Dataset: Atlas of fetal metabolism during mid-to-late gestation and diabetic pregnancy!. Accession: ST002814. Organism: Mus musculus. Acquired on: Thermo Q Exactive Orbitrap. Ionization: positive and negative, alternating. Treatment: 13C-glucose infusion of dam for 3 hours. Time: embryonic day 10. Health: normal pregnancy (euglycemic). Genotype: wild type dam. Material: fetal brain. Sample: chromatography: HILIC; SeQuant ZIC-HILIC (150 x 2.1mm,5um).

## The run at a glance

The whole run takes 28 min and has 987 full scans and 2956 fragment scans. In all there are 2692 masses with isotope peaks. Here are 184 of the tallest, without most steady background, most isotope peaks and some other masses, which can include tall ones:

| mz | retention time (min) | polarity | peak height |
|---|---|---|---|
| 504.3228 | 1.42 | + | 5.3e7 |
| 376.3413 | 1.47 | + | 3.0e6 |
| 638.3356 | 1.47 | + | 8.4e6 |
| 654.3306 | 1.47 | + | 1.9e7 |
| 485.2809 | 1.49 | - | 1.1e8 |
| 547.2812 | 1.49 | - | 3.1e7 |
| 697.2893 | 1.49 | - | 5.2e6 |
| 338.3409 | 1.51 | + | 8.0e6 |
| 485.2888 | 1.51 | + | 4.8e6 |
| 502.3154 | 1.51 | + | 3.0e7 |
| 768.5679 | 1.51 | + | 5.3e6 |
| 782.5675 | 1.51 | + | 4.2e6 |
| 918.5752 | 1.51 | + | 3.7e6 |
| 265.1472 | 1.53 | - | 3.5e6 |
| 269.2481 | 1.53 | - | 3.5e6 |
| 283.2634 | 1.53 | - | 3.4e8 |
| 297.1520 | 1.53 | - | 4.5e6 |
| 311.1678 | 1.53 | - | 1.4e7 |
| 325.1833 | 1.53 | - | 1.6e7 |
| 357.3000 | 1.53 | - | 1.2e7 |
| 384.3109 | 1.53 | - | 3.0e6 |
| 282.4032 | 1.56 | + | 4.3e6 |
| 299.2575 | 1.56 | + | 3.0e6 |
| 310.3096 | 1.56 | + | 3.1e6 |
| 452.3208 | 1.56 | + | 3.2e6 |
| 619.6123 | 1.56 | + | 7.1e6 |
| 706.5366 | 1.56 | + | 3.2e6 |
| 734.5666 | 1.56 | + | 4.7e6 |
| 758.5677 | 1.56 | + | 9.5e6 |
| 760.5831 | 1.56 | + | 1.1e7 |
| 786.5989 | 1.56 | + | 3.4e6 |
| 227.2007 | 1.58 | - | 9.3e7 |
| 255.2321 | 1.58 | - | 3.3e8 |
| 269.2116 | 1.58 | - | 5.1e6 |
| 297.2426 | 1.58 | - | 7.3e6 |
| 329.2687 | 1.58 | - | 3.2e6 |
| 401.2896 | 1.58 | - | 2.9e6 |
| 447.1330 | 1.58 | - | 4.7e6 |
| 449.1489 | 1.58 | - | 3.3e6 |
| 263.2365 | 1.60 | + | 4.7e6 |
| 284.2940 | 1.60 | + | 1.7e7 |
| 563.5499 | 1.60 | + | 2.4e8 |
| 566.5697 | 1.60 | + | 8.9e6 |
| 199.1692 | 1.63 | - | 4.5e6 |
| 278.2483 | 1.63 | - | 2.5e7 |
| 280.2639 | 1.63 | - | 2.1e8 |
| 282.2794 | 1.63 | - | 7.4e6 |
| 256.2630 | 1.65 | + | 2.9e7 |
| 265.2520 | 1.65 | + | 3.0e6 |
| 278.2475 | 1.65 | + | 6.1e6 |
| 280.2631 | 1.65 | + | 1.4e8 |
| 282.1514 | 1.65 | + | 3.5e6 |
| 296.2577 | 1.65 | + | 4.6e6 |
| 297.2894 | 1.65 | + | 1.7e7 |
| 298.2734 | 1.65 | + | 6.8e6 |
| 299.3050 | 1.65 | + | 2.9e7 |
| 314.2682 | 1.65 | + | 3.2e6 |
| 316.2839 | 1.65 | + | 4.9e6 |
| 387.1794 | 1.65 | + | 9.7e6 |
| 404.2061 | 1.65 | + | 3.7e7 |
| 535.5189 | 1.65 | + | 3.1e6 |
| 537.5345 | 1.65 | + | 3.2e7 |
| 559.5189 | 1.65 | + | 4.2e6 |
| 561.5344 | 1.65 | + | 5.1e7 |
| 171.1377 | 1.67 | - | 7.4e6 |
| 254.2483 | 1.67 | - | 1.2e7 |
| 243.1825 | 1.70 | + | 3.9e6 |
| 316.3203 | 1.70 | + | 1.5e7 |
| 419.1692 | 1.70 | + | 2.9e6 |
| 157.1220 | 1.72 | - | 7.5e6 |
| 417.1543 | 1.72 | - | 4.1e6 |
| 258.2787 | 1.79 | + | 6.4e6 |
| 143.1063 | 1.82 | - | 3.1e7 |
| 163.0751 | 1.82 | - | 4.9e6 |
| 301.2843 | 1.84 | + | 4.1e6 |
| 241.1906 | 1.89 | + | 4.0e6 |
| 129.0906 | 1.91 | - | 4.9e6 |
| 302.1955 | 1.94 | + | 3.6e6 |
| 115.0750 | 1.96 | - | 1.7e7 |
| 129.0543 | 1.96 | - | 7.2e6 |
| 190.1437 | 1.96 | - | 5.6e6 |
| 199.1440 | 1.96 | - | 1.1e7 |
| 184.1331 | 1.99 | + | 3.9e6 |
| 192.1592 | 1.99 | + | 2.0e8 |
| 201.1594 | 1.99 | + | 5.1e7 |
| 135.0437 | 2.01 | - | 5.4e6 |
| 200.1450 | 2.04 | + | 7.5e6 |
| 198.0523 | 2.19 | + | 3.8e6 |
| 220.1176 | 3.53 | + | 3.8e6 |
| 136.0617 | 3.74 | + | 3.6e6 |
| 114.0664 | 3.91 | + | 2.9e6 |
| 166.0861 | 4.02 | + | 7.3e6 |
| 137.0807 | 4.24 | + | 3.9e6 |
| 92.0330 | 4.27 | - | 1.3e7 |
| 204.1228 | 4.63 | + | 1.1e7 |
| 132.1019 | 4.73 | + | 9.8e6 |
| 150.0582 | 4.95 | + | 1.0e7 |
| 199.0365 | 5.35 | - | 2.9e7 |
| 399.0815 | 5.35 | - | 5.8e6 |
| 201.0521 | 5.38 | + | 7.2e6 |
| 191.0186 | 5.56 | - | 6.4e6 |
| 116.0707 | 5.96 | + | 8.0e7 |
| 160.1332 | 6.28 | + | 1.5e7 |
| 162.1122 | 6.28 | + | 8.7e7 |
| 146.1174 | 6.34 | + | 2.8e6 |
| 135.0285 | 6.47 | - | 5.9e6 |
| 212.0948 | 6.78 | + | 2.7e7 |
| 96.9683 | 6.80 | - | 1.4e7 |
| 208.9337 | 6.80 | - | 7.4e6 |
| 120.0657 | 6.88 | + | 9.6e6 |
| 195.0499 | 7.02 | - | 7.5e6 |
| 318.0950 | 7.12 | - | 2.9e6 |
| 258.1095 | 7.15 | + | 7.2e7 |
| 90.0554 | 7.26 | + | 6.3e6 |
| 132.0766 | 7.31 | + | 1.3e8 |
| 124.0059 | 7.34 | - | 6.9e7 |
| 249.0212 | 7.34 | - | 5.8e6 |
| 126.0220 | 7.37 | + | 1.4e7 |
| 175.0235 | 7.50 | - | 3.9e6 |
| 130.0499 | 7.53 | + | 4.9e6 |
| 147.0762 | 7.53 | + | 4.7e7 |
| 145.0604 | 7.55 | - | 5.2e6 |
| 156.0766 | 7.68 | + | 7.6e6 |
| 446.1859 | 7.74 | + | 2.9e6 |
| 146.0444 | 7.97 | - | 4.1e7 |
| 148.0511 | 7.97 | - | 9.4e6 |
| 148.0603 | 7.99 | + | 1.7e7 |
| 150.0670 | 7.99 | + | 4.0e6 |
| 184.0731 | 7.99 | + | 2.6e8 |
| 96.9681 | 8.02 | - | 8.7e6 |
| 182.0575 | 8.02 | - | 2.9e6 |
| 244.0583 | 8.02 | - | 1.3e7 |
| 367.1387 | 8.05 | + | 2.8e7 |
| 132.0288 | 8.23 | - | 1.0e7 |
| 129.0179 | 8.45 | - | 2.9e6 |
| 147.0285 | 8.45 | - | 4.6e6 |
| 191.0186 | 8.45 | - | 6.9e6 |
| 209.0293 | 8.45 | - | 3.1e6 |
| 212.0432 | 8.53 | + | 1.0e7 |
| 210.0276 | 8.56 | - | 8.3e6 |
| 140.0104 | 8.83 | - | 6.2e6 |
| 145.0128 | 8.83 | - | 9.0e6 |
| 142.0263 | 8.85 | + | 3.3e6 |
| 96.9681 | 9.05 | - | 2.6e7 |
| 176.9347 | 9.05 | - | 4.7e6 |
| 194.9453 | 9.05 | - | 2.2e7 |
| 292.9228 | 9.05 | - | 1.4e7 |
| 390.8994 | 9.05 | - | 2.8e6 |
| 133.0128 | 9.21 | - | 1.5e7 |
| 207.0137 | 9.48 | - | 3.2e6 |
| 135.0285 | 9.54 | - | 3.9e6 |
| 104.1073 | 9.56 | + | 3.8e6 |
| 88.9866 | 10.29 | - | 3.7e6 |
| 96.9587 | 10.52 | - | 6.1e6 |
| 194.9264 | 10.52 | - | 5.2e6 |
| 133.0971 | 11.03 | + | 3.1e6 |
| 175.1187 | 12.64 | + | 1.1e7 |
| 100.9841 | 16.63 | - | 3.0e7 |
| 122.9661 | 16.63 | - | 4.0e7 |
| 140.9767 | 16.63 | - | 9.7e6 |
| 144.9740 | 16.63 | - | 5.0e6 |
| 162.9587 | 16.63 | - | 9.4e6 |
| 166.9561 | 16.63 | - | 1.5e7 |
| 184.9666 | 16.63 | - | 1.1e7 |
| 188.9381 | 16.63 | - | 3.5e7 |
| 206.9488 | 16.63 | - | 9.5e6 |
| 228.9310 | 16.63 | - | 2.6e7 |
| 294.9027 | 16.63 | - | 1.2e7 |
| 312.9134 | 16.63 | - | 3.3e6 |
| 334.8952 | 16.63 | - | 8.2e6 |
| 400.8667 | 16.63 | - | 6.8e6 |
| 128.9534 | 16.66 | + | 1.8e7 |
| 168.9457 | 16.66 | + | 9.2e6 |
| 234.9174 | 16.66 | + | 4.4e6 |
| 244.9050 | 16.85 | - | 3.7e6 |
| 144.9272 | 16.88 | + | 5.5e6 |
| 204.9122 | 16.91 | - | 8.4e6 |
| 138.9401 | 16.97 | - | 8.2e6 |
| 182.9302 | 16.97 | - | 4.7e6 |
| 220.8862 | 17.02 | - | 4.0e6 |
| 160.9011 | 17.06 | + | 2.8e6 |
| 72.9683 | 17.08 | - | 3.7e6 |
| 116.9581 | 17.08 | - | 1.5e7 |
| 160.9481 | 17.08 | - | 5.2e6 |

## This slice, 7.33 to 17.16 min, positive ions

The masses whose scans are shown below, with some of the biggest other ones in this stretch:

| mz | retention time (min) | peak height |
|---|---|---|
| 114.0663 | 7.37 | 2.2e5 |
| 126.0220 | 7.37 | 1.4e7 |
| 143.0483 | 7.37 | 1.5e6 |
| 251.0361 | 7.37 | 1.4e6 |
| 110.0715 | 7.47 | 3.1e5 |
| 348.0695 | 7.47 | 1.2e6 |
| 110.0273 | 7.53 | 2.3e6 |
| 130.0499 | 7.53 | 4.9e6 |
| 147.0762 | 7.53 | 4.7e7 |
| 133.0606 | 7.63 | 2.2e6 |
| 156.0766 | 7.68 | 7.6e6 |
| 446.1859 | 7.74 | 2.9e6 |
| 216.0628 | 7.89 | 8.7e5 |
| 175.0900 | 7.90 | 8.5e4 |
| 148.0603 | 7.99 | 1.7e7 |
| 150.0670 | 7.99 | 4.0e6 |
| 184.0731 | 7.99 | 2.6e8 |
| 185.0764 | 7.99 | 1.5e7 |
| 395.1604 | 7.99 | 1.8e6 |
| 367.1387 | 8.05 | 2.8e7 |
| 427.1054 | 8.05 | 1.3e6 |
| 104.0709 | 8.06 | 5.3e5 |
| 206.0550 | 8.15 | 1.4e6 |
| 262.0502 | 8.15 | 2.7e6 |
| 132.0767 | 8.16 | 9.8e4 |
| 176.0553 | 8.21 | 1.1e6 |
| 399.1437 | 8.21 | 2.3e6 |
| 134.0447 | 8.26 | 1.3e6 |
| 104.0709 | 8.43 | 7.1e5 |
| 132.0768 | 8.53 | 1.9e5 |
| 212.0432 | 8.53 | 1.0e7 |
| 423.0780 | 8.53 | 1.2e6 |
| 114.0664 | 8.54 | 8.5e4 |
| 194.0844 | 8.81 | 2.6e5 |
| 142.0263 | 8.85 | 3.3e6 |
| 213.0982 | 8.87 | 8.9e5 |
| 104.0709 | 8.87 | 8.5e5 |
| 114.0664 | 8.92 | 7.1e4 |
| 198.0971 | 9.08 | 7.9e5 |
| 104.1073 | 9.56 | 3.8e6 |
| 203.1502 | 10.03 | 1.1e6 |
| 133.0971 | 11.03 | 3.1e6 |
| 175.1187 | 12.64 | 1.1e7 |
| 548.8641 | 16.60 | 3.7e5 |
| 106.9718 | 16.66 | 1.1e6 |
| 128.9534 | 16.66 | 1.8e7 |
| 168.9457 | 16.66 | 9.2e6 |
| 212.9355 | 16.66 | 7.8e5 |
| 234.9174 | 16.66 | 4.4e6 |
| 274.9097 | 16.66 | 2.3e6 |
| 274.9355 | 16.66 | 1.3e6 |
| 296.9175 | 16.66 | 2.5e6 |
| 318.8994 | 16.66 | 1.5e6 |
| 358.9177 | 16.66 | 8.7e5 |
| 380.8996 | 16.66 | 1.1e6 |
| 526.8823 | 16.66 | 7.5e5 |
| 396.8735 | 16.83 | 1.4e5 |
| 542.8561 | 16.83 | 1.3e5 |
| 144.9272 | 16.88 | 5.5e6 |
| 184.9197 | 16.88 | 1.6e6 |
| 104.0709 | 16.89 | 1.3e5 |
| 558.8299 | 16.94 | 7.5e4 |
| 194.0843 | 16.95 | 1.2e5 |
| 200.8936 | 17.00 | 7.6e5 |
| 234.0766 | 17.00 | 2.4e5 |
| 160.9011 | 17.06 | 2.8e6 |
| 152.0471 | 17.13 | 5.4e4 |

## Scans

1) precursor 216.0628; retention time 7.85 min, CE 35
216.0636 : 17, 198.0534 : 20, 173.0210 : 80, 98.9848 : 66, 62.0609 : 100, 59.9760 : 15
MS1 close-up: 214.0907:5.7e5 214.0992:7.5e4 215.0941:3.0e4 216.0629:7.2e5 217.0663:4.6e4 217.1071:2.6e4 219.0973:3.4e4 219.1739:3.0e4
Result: [M+H]+ of C5H14NO6P, probably glycerol-3-phosphoethanolamine, NCCOP(=O)(O)OCC(O)CO. (p = 0.87).
Peak assignments: 62.0609 = C2H8NO+; 98.9848 = H4O4P+; 173.0210 = C3H10O6P+; 198.0534 = C5H13NO5P+; 216.0636 = C5H15NO6P+ (precursor)
Candidates for C5H14NO6P [M+H]+, with the chance of each: 0.87 glycerol-3-phosphoethanolamine, NCCOP(=O)(O)OCC(O)CO; 0.13 other

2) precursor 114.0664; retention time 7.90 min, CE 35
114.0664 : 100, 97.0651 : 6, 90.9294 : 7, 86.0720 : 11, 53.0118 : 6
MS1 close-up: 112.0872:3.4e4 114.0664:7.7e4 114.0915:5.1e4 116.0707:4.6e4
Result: Ion formula probably C4H8N3O+.

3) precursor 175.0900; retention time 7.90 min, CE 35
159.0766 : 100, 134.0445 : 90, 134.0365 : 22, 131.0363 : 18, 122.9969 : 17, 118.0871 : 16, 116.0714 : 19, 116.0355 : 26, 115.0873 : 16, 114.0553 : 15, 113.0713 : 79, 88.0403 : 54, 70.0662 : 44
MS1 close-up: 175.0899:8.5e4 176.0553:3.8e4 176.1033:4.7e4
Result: Fragments with one fitting formula: 115.0873 C5H11N2O+, 113.0713 C5H9N2O+, 70.0662 C4H8N+. Often a marker: 70.0662 (proline immonium); isomers are possible. Formula: undetermined. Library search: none.

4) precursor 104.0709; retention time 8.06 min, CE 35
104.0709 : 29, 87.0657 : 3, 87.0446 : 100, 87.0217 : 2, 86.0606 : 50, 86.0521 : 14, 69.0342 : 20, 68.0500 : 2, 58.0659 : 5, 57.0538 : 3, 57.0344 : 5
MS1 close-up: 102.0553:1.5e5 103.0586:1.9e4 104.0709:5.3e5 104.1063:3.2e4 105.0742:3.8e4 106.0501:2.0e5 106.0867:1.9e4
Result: [M+H]+ of C4H9NO2, probably gamma-Aminobutyric acid, NCCCC(=O)O. (p = 0.74).
Peak assignments: 57.0344 = C3H5O+; 58.0659 = C3H8N+; 69.0342 = C4H5O+; 86.0606 = C4H8NO+; 87.0446 = C4H7O2+; 104.0709 = C4H10NO2+ (precursor)
Candidates for C4H9NO2 [M+H]+, with the chance of each: 0.74 gamma-Aminobutyric acid, NCCCC(=O)O; 0.26 other

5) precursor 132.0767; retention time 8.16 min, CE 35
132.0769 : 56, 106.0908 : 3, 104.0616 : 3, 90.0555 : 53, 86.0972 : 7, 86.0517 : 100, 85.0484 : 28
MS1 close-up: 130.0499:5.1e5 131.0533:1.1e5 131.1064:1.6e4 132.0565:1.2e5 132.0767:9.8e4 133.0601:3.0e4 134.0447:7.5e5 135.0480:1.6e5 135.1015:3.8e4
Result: Ion formula probably C4H10N3O2+. The spectrum may be mixed.

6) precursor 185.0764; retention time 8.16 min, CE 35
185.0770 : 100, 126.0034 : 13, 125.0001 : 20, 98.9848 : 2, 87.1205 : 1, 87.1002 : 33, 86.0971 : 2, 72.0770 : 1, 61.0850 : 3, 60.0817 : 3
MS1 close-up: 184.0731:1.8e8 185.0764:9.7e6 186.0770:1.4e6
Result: Composition C5H15NO4P+; not identified further. The selected precursor is its M+1 isotope peak.

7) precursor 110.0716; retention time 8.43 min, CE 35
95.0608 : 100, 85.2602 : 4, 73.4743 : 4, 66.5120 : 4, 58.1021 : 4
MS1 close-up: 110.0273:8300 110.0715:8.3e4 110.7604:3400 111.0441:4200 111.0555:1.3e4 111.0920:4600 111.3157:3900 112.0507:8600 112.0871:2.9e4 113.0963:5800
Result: Ion formula probably C5H8N3+. A better scan would help confirm this.

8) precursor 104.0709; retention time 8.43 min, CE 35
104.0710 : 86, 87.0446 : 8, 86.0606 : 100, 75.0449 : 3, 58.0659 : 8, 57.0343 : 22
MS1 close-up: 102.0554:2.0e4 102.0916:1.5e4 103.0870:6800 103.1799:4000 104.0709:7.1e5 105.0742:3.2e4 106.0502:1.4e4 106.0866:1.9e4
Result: Tentatively 3-aminoisobutanoic acid, CC(CN)C(=O)O (C4H9NO2, [M+H]+). (p = 0.62).
Peak assignments: 57.0343 = C3H5O+; 58.0659 = C3H8N+; 86.0606 = C4H8NO+; 87.0446 = C4H7O2+; 104.0710 = C4H10NO2+ (precursor)
Candidates for C4H9NO2 [M+H]+, with the chance of each: 0.62 3-aminoisobutanoic acid, CC(CN)C(=O)O; 0.38 other

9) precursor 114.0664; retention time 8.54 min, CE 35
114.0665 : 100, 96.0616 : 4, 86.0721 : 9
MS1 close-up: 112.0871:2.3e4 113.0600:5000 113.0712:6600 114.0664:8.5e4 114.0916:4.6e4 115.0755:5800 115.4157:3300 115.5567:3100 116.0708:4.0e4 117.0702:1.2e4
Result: Likely formula C4H7N3O ([M+H]+, ion C4H8N3O+). A better scan would help confirm this. (p = 0.91).
Peak assignments: 86.0721 = C3H8N3+; 114.0665 = C4H8N3O+ (precursor)
Candidates for C4H7N3O [M+H]+, with the chance of each: 0.37 Creatinine, CN1CC(=O)NC1=N; 0.63 other

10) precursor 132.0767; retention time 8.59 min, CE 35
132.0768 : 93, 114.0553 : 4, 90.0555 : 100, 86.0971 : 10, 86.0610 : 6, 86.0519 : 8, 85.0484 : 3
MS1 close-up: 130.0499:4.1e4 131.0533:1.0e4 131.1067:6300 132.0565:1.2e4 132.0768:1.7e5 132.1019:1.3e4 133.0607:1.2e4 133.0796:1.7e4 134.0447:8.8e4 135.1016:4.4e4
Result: Tentatively Creatine, CN(CC(=O)O)C(=N)N (C4H9N3O2, [M+H]+). (p = 0.67). Likely class: Carboxylic acids and derivatives.
Peak assignments: 90.0555 = C3H8NO2+; 132.0768 = C4H10N3O2+ (precursor)
Candidates for C4H9N3O2 [M+H]+, with the chance of each: 0.67 Creatine, CN(CC(=O)O)C(=N)N; 0.33 other

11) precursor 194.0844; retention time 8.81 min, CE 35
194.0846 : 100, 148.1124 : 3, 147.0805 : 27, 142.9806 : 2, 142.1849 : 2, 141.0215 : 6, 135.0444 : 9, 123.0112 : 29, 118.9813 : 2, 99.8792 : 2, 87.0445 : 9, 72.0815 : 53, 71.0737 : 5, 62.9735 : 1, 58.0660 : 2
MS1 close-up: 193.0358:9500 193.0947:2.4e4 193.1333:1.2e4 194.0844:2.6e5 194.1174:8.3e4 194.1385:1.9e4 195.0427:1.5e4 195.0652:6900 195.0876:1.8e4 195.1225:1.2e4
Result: Ion formula probably C7H16NO3S+. (p = 0.77).
Peak assignments: 72.0815 = C4H10N+; 87.0445 = C4H7O2+; 123.0112 = C3H7O3S+; 194.0846 = C7H16NO3S+ (precursor)

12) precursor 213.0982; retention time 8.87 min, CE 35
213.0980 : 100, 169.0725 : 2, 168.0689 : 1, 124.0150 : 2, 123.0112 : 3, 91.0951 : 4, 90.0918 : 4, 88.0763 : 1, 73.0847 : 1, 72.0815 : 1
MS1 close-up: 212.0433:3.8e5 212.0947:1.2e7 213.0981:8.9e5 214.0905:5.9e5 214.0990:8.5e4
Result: Composition C7H18NO4S+; not identified further. The selected precursor is its M+1 isotope peak.

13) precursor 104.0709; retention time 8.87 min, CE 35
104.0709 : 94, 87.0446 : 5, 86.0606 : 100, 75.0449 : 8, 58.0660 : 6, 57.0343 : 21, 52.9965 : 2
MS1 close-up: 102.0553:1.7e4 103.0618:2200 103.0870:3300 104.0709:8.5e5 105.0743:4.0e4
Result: Tentatively 3-aminoisobutanoic acid, CC(CN)C(=O)O (C4H9NO2, [M+H]+). (p = 0.62).
Peak assignments: 57.0343 = C3H5O+; 58.0660 = C3H8N+; 75.0449 = C3H7O2+; 86.0606 = C4H8NO+; 87.0446 = C4H7O2+; 104.0709 = C4H10NO2+ (precursor)
Candidates for C4H9NO2 [M+H]+, with the chance of each: 0.62 3-aminoisobutanoic acid, CC(CN)C(=O)O; 0.38 other

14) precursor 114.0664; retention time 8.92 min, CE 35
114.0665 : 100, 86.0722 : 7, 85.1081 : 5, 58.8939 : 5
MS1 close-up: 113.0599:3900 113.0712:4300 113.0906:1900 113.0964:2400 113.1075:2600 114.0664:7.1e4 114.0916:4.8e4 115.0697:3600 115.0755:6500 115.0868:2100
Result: Ion formula probably C4H8N3O+.

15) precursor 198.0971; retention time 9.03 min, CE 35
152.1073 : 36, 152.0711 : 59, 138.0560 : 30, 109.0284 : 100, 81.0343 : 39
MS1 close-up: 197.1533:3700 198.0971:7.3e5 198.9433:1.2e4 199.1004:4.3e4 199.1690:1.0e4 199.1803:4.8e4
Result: Likely myo-Inositol, OC1C(O)C(O)C(O)C(O)C1O or a close isomer (C6H12O6, [M+NH4]+). A better scan would help confirm this. (p = 0.75).
Peak assignments: 81.0343 = C5H5O+; 109.0284 = C6H5O2+

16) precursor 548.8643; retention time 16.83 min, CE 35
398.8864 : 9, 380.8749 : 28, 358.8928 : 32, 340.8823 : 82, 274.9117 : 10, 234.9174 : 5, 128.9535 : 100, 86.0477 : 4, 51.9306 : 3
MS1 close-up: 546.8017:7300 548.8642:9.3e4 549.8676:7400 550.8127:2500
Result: Likely inorganic or metal-containing ion. (p = 0.80)

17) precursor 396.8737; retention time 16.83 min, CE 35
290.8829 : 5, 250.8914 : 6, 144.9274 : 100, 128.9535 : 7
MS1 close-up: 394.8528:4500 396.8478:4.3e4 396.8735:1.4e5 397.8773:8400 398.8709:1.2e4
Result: Likely inorganic or metal-containing ion. (p = 0.80)

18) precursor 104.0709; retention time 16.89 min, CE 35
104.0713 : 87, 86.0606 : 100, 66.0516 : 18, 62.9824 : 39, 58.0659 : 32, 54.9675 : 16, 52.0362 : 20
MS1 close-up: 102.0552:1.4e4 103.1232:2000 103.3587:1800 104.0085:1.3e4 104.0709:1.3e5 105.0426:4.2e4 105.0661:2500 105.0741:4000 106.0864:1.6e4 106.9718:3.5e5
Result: Ion formula probably C4H10NO2+. A better scan would help confirm this. (p = 0.88).
Peak assignments: 58.0659 = C3H8N+; 86.0606 = C4H8NO+; 104.0713 = C4H10NO2+ (precursor)
Candidates for C4H9NO2 [M+H]+, with the chance of each: 0.08 2-(dimethylamino)-2-hydroxyacetaldehyde, CN(C)C(O)C=O; 0.05 1-amino-1-hydroxybutan-2-one, CCC(=O)C(N)O; 0.03 N-Ethylglycine, CCNCC(=O)O; 0.84 other

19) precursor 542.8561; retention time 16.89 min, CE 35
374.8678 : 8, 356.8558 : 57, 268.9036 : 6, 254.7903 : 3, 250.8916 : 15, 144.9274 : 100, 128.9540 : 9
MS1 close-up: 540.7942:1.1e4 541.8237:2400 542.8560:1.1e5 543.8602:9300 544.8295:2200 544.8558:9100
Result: Likely inorganic or metal-containing ion. (p = 0.80)

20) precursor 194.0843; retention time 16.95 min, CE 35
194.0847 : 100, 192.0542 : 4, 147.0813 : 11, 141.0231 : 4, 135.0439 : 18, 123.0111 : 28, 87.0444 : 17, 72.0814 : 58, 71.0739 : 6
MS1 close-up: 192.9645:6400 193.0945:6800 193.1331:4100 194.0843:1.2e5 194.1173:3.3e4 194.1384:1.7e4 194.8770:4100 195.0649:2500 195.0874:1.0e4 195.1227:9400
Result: Ion formula probably C7H16NO3S+. (p = 0.77).
Peak assignments: 72.0814 = C4H10N+; 87.0444 = C4H7O2+; 123.0111 = C3H7O3S+; 194.0847 = C7H16NO3S+ (precursor)

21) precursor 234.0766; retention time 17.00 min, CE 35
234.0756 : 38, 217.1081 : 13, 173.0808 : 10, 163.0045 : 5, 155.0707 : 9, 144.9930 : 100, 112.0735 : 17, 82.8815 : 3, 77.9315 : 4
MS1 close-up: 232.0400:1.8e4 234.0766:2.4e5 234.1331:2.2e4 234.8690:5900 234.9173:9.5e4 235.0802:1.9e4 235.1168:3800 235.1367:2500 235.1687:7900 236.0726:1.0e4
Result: Tentatively C[N+](C)(CCO)CCCS(=O)(=O)[O-] (C7H17NO4S, [M+Na]+). (p = 0.59).
Peak assignments: 112.0735 = C4H11NNaO+; 144.9930 = C3H6NaO3S+; 163.0045 = C3H8NaO4S+; 234.0756 = C7H17NNaO4S+ (precursor)
Candidates for C7H17NO4S [M+Na]+, with the chance of each: 0.59 C[N+](C)(CCO)CCCS(=O)(=O)[O-]; 0.41 other

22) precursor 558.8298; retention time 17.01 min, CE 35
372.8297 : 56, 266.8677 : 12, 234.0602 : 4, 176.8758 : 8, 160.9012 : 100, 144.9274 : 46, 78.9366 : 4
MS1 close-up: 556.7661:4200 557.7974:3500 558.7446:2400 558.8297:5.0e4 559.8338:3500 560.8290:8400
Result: Likely inorganic or metal-containing ion. (p = 0.80)

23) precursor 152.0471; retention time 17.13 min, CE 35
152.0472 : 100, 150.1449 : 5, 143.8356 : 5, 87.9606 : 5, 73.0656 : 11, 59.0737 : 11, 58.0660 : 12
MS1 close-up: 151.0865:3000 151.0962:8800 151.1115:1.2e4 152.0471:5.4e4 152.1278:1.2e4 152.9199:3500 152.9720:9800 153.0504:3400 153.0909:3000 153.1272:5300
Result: Likely formula C6H11NO ([M+K]+, ion C6H11KNO+). This ion alone may not settle the call. (p = 0.70).
Peak assignments: 58.0660 = C3H8N+; 73.0656 = C4H9O+; 152.0472 = C6H11KNO+ (precursor)

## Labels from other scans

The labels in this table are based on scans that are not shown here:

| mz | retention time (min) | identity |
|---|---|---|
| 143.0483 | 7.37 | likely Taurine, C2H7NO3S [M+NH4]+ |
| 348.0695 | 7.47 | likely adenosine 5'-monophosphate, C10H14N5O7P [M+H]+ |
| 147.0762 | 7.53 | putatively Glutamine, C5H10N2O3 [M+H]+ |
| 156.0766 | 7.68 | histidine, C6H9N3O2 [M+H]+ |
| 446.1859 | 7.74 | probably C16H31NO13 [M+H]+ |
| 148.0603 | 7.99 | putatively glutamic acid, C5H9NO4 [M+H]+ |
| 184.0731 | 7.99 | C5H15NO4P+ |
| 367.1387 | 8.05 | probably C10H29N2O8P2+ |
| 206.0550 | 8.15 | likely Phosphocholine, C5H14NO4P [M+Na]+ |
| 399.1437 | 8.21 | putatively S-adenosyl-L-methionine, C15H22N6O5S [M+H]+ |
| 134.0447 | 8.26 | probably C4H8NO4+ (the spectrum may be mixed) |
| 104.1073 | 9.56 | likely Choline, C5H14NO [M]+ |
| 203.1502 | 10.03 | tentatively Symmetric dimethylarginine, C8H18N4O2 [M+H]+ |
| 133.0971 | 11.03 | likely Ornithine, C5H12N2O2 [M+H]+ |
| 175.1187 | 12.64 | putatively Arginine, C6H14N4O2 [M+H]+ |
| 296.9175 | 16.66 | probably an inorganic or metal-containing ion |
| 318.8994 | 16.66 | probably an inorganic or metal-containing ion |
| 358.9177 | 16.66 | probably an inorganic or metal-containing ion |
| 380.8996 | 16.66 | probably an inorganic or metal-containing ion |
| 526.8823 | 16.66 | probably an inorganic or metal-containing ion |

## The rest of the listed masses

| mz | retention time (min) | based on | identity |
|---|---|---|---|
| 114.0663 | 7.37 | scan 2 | tentatively C4H8N3O+ |
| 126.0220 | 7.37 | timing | probably [M+H]+ of the molecule that gives 143.0483 (likely Taurine) |
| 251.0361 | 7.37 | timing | probably [2M+H]+ of the molecule that gives 143.0483 (likely Taurine) |
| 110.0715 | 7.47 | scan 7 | tentatively C5H8N3+ |
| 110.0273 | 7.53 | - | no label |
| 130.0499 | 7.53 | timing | probably [M+H-NH3]+ of the molecule that gives 147.0762 (putatively Glutamine) |
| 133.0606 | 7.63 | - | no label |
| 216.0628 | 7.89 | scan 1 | likely glycerol-3-phosphoethanolamine, C5H14NO6P [M+H]+ |
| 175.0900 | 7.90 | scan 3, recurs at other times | no label (perhaps background, or a peak's tail) |
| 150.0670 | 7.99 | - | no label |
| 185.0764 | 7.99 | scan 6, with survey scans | probably an isotope peak of 184.0731 |
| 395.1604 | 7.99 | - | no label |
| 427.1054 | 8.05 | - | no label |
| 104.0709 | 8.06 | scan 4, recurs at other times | likely gamma-Aminobutyric acid, C4H9NO2 [M+H]+ (perhaps background, or a peak's tail) |
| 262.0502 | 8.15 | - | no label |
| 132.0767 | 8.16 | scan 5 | tentatively C4H10N3O2+ (the spectrum may be mixed) |
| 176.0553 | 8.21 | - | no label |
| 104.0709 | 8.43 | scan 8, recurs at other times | tentatively 3-aminoisobutanoic acid, C4H9NO2 [M+H]+ (perhaps background, or a peak's tail) |
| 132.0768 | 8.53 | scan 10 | tentatively Creatine, C4H9N3O2 [M+H]+ |
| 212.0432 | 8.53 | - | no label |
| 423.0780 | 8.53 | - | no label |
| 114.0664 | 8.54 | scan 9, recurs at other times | probably C4H7N3O [M+H]+ (perhaps background, or a peak's tail) |
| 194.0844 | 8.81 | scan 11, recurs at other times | tentatively C7H16NO3S+ (perhaps background, or a peak's tail) |
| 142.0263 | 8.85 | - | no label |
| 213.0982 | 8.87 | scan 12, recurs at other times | perhaps an isotope peak of C7H18NO4S+ (perhaps background, or a peak's tail) |
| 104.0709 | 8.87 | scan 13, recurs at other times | tentatively 3-aminoisobutanoic acid, C4H9NO2 [M+H]+ (perhaps background, or a peak's tail) |
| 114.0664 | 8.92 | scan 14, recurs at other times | tentatively C4H8N3O+ (perhaps background, or a peak's tail) |
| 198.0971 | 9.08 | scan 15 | likely myo-Inositol or an isomer, C6H12O6 [M+NH4]+ |
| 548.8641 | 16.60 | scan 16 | probably an inorganic or metal-containing ion |
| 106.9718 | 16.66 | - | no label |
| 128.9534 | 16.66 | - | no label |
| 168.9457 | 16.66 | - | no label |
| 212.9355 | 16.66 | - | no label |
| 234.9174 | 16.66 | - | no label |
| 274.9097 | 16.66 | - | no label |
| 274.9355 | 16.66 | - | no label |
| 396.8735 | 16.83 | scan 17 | probably an inorganic or metal-containing ion |
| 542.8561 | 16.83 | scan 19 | probably an inorganic or metal-containing ion |
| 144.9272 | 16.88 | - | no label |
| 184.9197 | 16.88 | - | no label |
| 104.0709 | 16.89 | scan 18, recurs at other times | tentatively C4H10NO2+ (perhaps background, or a peak's tail) |
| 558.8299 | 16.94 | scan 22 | probably an inorganic or metal-containing ion |
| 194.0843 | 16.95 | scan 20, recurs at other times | tentatively C7H16NO3S+ (perhaps background, or a peak's tail) |
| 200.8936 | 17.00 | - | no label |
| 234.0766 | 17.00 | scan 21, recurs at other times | tentatively C[N+](C)(CCO)CCCS(=O)(=O)[O-], C7H17NO4S [M+Na]+, usually a lab contaminant (perhaps background, or a peak's tail) |
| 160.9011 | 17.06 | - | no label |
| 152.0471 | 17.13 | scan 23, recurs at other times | probably C6H11NO [M+K]+ (perhaps background, or a peak's tail) |

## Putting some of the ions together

- At 7.37 min, 3 masses probably come from one molecule, likely Taurine (C2H7NO3S): 143.0483 [M+NH4]+, 126.0220 [M+H]+ and 251.0361 [2M+H]+.
- At 7.53 min, 2 masses probably come from one molecule, putatively Glutamine (C5H10N2O3): 147.0762 [M+H]+ and 130.0499 [M+H-NH3]+.